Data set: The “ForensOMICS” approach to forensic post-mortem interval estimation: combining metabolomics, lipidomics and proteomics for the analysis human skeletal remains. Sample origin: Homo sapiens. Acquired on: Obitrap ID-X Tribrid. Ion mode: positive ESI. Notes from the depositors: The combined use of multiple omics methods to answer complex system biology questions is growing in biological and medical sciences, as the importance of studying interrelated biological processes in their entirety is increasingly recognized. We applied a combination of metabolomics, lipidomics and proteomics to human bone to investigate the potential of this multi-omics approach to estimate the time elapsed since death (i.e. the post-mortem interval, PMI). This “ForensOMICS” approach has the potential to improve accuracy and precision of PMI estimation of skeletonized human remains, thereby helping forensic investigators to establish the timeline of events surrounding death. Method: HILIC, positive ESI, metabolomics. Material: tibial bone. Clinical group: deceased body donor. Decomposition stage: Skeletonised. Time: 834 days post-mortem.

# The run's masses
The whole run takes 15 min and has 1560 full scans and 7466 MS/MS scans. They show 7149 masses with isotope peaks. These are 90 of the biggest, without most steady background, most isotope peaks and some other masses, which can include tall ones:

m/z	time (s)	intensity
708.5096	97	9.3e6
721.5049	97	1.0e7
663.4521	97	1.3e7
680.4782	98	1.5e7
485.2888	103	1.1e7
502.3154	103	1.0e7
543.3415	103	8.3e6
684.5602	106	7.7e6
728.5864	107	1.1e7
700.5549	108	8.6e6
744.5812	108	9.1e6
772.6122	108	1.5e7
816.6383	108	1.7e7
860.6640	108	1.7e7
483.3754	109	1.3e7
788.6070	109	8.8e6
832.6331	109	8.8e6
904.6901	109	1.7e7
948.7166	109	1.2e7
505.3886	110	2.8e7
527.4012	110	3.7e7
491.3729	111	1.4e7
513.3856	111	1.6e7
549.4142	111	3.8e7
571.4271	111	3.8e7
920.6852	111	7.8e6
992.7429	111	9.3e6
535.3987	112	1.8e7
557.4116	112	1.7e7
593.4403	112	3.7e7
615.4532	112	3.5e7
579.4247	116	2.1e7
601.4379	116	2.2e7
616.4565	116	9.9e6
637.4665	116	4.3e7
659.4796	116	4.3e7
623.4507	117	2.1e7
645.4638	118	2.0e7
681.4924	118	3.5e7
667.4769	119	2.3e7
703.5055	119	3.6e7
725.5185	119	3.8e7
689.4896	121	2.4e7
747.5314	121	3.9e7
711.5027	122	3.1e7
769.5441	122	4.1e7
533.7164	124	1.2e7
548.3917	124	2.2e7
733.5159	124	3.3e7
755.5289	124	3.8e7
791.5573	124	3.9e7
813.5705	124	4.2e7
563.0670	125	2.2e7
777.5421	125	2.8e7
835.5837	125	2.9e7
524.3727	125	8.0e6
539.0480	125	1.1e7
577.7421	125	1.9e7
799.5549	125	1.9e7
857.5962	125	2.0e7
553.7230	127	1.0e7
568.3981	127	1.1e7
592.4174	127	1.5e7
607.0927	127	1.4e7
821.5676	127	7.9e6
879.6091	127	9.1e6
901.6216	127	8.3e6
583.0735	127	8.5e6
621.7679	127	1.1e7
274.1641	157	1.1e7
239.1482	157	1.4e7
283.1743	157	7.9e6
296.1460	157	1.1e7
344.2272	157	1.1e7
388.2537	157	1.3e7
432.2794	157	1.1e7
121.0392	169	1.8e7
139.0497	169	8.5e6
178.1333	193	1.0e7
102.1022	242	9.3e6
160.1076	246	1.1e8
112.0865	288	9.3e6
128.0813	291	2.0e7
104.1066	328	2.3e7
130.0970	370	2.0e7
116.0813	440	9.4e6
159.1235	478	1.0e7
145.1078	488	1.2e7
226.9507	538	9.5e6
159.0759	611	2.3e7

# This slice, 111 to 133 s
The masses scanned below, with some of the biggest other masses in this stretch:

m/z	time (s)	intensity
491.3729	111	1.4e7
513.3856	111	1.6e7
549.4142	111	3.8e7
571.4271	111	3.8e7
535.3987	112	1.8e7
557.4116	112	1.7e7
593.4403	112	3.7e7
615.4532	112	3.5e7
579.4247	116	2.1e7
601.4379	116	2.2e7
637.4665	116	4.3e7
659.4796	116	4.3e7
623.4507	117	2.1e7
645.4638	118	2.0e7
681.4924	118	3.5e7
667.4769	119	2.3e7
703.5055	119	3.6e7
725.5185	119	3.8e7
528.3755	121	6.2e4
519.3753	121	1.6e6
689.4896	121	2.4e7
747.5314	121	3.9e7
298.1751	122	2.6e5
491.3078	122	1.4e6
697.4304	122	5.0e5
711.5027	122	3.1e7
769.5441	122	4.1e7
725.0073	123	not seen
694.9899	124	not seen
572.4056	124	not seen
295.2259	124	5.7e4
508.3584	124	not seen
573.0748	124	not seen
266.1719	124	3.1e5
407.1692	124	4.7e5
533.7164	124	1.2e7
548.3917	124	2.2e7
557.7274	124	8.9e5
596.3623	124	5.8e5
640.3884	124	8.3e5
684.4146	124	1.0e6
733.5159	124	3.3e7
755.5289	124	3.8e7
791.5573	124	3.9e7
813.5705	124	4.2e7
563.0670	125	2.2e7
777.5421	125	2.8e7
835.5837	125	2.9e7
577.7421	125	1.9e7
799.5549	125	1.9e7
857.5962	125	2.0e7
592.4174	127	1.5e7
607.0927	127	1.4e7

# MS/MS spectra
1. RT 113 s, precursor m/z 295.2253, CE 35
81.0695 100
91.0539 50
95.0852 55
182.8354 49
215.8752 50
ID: Ion formula C18H31O3+; adduct and structure open.
Peak assignments: 95.0852 C7H11+; 91.0539 C7H7+; 81.0695 C6H9+

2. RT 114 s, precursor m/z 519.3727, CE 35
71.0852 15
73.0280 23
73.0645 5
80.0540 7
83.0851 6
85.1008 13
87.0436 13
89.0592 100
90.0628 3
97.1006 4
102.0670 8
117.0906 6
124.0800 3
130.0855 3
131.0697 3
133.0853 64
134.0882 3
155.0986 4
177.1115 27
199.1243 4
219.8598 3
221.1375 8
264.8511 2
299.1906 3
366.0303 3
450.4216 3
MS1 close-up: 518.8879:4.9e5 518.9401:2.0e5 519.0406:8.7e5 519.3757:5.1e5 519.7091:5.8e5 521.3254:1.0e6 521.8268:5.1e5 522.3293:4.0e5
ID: Ranked ion formulas (unconfirmed): C25H51N4O7+ 0.09. The spectrum may be mixed.

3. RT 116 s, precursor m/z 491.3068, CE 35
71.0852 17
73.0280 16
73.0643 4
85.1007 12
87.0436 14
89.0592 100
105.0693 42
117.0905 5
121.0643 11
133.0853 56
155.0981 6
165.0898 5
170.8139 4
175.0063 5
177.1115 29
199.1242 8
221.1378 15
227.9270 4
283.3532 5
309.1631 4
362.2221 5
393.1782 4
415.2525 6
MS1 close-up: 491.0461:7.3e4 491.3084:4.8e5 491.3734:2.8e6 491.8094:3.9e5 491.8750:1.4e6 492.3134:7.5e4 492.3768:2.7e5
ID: Likely multiply charged ion. Another ion of the same compound would help confirm this. The spectrum may be mixed.

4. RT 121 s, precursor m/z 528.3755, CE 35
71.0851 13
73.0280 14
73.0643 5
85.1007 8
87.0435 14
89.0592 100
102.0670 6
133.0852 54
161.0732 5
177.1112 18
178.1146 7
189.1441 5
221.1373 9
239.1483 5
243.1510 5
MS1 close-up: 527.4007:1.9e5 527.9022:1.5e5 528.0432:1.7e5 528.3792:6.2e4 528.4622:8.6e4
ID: No confident match or formula. The spectrum may be mixed.

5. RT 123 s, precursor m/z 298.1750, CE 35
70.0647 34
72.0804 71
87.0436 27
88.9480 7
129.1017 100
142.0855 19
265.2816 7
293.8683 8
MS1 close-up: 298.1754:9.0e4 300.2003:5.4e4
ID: Ion formula probably C14H24N3O4+.
Peak assignments: 142.0855 C7H12NO2+; 129.1017 C6H13N2O+; 87.0436 C4H7O2+; 72.0804 C4H10N+; 70.0647 C4H8N+

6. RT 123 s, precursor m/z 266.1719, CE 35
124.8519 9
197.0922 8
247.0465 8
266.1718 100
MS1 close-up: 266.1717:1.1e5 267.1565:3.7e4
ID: Ion formula C13H25NNaO3+; adduct and structure open. Another ion of the same compound would help confirm this.

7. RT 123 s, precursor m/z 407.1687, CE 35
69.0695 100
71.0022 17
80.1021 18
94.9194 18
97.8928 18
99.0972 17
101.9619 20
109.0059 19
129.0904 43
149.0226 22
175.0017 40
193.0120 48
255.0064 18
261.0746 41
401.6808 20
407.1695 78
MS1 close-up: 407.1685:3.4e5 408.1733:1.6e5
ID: Ion formula probably C21H27O8+.
Candidates for C21H26O8 [M+H]+, with the chance of each: 4-[4-(2-methylprop-2-enoyloxy)octoxycarbonyl]phthalic acid, C=C(C)C(=O)OC(CCCC)CCCOC(=O)c1ccc(C(=O)O)c(C(=O)O)c1 0.14; 3-(8-prop-2-enoyloxynonoxycarbonyl)phthalic acid, C=CC(=O)OC(C)CCCCCCCOC(=O)c1cccc(C(=O)O)c1C(=O)O 0.12; 3-[4-(2-methylprop-2-enoyloxy)octoxycarbonyl]phthalic acid, C=C(C)C(=O)OC(CCCC)CCCOC(=O)c1cccc(C(=O)O)c1C(=O)O 0.07; 4-[8-(2-methylprop-2-enoyloxy)octoxycarbonyl]phthalic acid, C=C(C)C(=O)OCCCCCCCCOC(=O)c1ccc(C(=O)O)c(C(=O)O)c1 0.06; none of these 0.61
Peak assignments: 407.1695 precursor; 261.0746 C14H13O5+; 193.0120 C9H5O5+; 149.0226 C8H5O3+; 129.0904 C7H13O2+; 69.0695 C5H9+

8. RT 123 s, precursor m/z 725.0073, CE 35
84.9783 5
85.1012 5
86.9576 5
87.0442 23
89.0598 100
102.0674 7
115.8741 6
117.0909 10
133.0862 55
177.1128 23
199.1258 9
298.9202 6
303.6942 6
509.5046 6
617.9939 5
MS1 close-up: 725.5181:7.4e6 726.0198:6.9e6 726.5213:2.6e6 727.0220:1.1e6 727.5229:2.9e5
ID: No confident match or formula.

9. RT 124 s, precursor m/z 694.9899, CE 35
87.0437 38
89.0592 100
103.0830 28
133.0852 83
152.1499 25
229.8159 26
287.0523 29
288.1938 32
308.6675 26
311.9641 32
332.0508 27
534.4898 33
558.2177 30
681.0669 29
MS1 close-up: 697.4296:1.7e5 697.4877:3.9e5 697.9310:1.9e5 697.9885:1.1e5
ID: Likely multiply charged ion. Another ion of the same compound would help confirm this.

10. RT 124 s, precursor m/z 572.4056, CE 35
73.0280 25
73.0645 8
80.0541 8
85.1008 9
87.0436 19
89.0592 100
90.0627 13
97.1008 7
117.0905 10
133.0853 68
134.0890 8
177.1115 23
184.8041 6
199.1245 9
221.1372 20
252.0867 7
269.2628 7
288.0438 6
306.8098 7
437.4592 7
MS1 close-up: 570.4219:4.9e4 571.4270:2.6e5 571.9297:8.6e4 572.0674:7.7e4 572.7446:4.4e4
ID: Unassigned.

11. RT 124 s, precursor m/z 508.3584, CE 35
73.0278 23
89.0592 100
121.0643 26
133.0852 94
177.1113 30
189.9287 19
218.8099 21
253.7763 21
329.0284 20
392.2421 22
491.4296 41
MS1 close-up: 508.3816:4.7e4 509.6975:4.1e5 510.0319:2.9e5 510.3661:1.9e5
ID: Unassigned.

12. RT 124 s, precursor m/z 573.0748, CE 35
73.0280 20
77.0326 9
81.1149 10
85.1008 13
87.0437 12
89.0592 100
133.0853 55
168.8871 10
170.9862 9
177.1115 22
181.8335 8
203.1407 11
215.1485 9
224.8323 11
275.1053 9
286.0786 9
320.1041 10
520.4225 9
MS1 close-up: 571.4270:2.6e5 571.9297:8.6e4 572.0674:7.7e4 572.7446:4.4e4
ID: No annotation.

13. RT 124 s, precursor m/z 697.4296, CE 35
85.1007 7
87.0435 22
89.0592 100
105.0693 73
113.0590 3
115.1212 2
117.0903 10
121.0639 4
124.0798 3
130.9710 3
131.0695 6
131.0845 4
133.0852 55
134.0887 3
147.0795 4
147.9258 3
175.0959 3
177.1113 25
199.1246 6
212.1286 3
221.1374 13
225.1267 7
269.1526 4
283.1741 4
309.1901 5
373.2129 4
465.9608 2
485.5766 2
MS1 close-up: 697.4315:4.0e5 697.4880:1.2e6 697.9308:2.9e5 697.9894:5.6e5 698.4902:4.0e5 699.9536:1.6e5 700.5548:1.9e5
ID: Ranked ion formulas (unconfirmed): C41H61O9+ 0.50. The first would be C41H60O9 as [M+H]+. Under C41H61O9+: assigned product ions: 309.1901 C14H29O7+, 269.1526 C18H21O2+, 225.1267 C16H17O+, 131.0695 C6H11O3+, 121.0639 C8H9O+, 117.0903 C6H13O2+, 105.0693 C8H9+, 87.0435 C4H7O2+, 85.1007 C6H13+. The spectrum may be mixed.

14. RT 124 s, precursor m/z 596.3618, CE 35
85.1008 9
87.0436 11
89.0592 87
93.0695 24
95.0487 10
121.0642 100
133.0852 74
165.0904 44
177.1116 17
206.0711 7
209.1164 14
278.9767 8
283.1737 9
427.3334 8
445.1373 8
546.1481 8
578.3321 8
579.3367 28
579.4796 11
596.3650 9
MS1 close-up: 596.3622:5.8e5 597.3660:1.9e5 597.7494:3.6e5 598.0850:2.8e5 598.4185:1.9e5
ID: Likely OCCOCCOCCOCCOCCOCCOCCOCCOCCOCCOCCOc1ccccc1 (C28H50O12, [M+NH4]+). Likely class: Phenol ethers.
Candidates for C28H50O12 [M+NH4]+, with the chance of each: OCCOCCOCCOCCOCCOCCOCCOCCOCCOCCOCCOc1ccccc1 0.74; none of these 0.26
Peak assignments: 596.3650 precursor; 283.1737 C12H27O7+; 209.1164 C12H17O3+; 177.1116 C8H17O4+; 165.0904 C10H13O2+; 133.0852 C6H13O3+; 121.0642 C8H9O+; 95.0487 C6H7O+; 93.0695 C7H9+; 89.0592 C4H9O2+; 87.0436 C4H7O2+; 85.1008 C6H13+

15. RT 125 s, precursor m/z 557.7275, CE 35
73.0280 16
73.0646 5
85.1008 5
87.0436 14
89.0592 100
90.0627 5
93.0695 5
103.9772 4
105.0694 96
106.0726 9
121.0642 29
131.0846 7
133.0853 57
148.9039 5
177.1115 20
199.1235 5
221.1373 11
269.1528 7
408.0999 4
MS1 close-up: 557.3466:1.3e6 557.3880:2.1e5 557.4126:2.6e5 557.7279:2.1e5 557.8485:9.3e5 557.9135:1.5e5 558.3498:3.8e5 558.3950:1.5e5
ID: Not annotated. The spectrum may be mixed.

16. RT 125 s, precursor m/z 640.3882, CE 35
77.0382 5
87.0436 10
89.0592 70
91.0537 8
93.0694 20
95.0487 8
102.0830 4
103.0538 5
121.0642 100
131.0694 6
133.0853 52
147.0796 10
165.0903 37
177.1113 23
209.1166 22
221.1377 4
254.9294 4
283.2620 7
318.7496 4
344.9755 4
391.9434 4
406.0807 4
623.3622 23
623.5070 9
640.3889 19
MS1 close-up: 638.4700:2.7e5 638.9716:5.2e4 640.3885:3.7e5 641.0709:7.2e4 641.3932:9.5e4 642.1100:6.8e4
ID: Likely OCCOCCOCCOCCOCCOCCOCCOCCOCCOCCOCCOCCOc1ccccc1 (C30H54O13, [M+NH4]+). Likely class: Phenol ethers.
Candidates for C30H54O13 [M+NH4]+, with the chance of each: OCCOCCOCCOCCOCCOCCOCCOCCOCCOCCOCCOCCOc1ccccc1 0.74; none of these 0.26
Peak assignments: 640.3889 precursor; 623.3622 C30H55O13+; 283.2620 C18H35O2+; 221.1377 C10H21O5+; 209.1166 C12H17O3+; 177.1113 C8H17O4+; 165.0903 C10H13O2+; 147.0796 C10H11O+; 133.0853 C6H13O3+; 131.0694 C6H11O3+; 121.0642 C8H9O+; 103.0538 C8H7+; 95.0487 C6H7O+; 93.0694 C7H9+; 91.0537 C7H7+; 89.0592 C4H9O2+; 87.0436 C4H7O2+; 77.0382 C6H5+ phenyl

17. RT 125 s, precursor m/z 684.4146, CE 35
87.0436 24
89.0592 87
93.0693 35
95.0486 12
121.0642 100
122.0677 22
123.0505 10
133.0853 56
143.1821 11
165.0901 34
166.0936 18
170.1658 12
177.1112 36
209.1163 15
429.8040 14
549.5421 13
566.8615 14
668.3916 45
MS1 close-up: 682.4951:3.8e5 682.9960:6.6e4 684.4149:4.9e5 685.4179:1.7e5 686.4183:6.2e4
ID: [M+NH4]+ of C32H58O14; best candidate, uncertain: OCCOCCOCCOCCOCCOCCOCCOCCOCCOCCOCCOCCOCCOc1ccccc1. Likely class: Phenol ethers.
Candidates for C32H58O14 [M+NH4]+, with the chance of each: OCCOCCOCCOCCOCCOCCOCCOCCOCCOCCOCCOCCOCCOc1ccccc1 0.57; none of these 0.43
Peak assignments: 209.1163 C12H17O3+; 177.1112 C8H17O4+; 165.0901 C10H13O2+; 133.0853 C6H13O3+; 121.0642 C8H9O+; 95.0486 C6H7O+; 93.0693 C7H9+; 89.0592 C4H9O2+; 87.0436 C4H7O2+

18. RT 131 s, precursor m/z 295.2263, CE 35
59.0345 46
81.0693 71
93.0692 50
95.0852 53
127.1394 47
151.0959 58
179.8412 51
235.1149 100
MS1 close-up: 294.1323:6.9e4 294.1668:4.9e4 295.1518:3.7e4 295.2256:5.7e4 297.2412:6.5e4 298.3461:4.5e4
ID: Ion formula C18H31O3+; adduct and structure open. This scan alone may not settle the call.

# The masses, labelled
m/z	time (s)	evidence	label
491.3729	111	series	likely a PEG-type polymer or detergent, in a series 44.026 Da apart in neutral mass
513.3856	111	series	likely a PEG-type polymer or detergent, in a series 44.026 Da apart in neutral mass
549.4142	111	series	likely a PEG-type polymer or detergent, in a series 44.026 Da apart in neutral mass
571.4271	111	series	likely a PEG-type polymer or detergent, in a series 44.026 Da apart in neutral mass
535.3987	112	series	likely a PEG-type polymer or detergent, in a series 44.026 Da apart in neutral mass
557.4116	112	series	likely a PEG-type polymer or detergent, in a series 44.026 Da apart in neutral mass
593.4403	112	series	likely a PEG-type polymer or detergent, in a series 44.026 Da apart in neutral mass
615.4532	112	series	likely a PEG-type polymer or detergent, in a series 44.026 Da apart in neutral mass
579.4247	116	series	likely a PEG-type polymer or detergent, in a series 44.026 Da apart in neutral mass
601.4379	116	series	likely a PEG-type polymer or detergent, in a series 44.026 Da apart in neutral mass
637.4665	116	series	likely a PEG-type polymer or detergent, in a series 44.026 Da apart in neutral mass
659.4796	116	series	likely a PEG-type polymer or detergent, in a series 44.026 Da apart in neutral mass
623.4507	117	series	likely a PEG-type polymer or detergent, in a series 44.026 Da apart in neutral mass
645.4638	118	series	likely a PEG-type polymer or detergent, in a series 44.026 Da apart in neutral mass
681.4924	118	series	likely a PEG-type polymer or detergent, in a series 44.026 Da apart in neutral mass
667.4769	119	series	likely a PEG-type polymer or detergent, in a series 44.026 Da apart in neutral mass
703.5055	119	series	likely a PEG-type polymer or detergent, in a series 44.026 Da apart in neutral mass
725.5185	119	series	likely a PEG-type polymer or detergent, in a series 44.026 Da apart in neutral mass
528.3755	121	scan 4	unknown
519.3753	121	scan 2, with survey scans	probably an isotope peak of 519.0408
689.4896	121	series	likely a PEG-type polymer or detergent, in a series 44.026 Da apart in neutral mass
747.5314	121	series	likely a PEG-type polymer or detergent, in a series 44.026 Da apart in neutral mass
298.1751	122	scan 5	tentatively C14H24N3O4+
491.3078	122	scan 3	probably a multiply charged ion, in a PEG-type series, so probably a contaminant
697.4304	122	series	likely a PEG-type polymer or detergent, in a series 44.026 Da apart in neutral mass
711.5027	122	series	likely a PEG-type polymer or detergent, in a series 44.026 Da apart in neutral mass
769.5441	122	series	likely a PEG-type polymer or detergent, in a series 44.026 Da apart in neutral mass
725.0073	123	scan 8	unknown
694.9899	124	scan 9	probably a multiply charged ion (not in the survey scan, so doubtful)
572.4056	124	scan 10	unknown
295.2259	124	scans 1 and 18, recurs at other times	C18H31O3+ (perhaps background, or a peak's tail)
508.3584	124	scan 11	unknown
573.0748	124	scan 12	unknown
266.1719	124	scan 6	probably C13H25NNaO3+
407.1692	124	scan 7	tentatively C21H27O8+
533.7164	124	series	likely a PEG-type polymer or detergent, in a series 44.026 Da apart in neutral mass
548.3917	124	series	likely a PEG-type polymer or detergent, in a series 44.026 Da apart in neutral mass
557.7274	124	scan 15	unknown
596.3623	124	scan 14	likely OCCOCCOCCOCCOCCOCCOCCOCCOCCOCCOCCOc1ccccc1, C28H50O12 [M+NH4]+, usually a lab contaminant
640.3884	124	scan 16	likely OCCOCCOCCOCCOCCOCCOCCOCCOCCOCCOCCOCCOc1ccccc1, C30H54O13 [M+NH4]+, usually a lab contaminant
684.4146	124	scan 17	tentatively OCCOCCOCCOCCOCCOCCOCCOCCOCCOCCOCCOCCOCCOc1ccccc1, C32H58O14 [M+NH4]+, usually a lab contaminant
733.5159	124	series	likely a PEG-type polymer or detergent, in a series 44.026 Da apart in neutral mass
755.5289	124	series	likely a PEG-type polymer or detergent, in a series 44.026 Da apart in neutral mass
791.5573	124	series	likely a PEG-type polymer or detergent, in a series 44.026 Da apart in neutral mass
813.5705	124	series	likely a PEG-type polymer or detergent, in a series 44.026 Da apart in neutral mass
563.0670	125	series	likely a PEG-type polymer or detergent, in a series 44.026 Da apart in neutral mass
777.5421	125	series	likely a PEG-type polymer or detergent, in a series 44.026 Da apart in neutral mass
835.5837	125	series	likely a PEG-type polymer or detergent, in a series 44.026 Da apart in neutral mass
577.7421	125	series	likely a PEG-type polymer or detergent, in a series 44.026 Da apart in neutral mass
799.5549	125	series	likely a PEG-type polymer or detergent, in a series 44.026 Da apart in neutral mass
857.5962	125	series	likely a PEG-type polymer or detergent, in a series 44.026 Da apart in neutral mass
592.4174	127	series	likely a PEG-type polymer or detergent, in a series 44.026 Da apart in neutral mass
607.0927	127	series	likely a PEG-type polymer or detergent, in a series 44.026 Da apart in neutral mass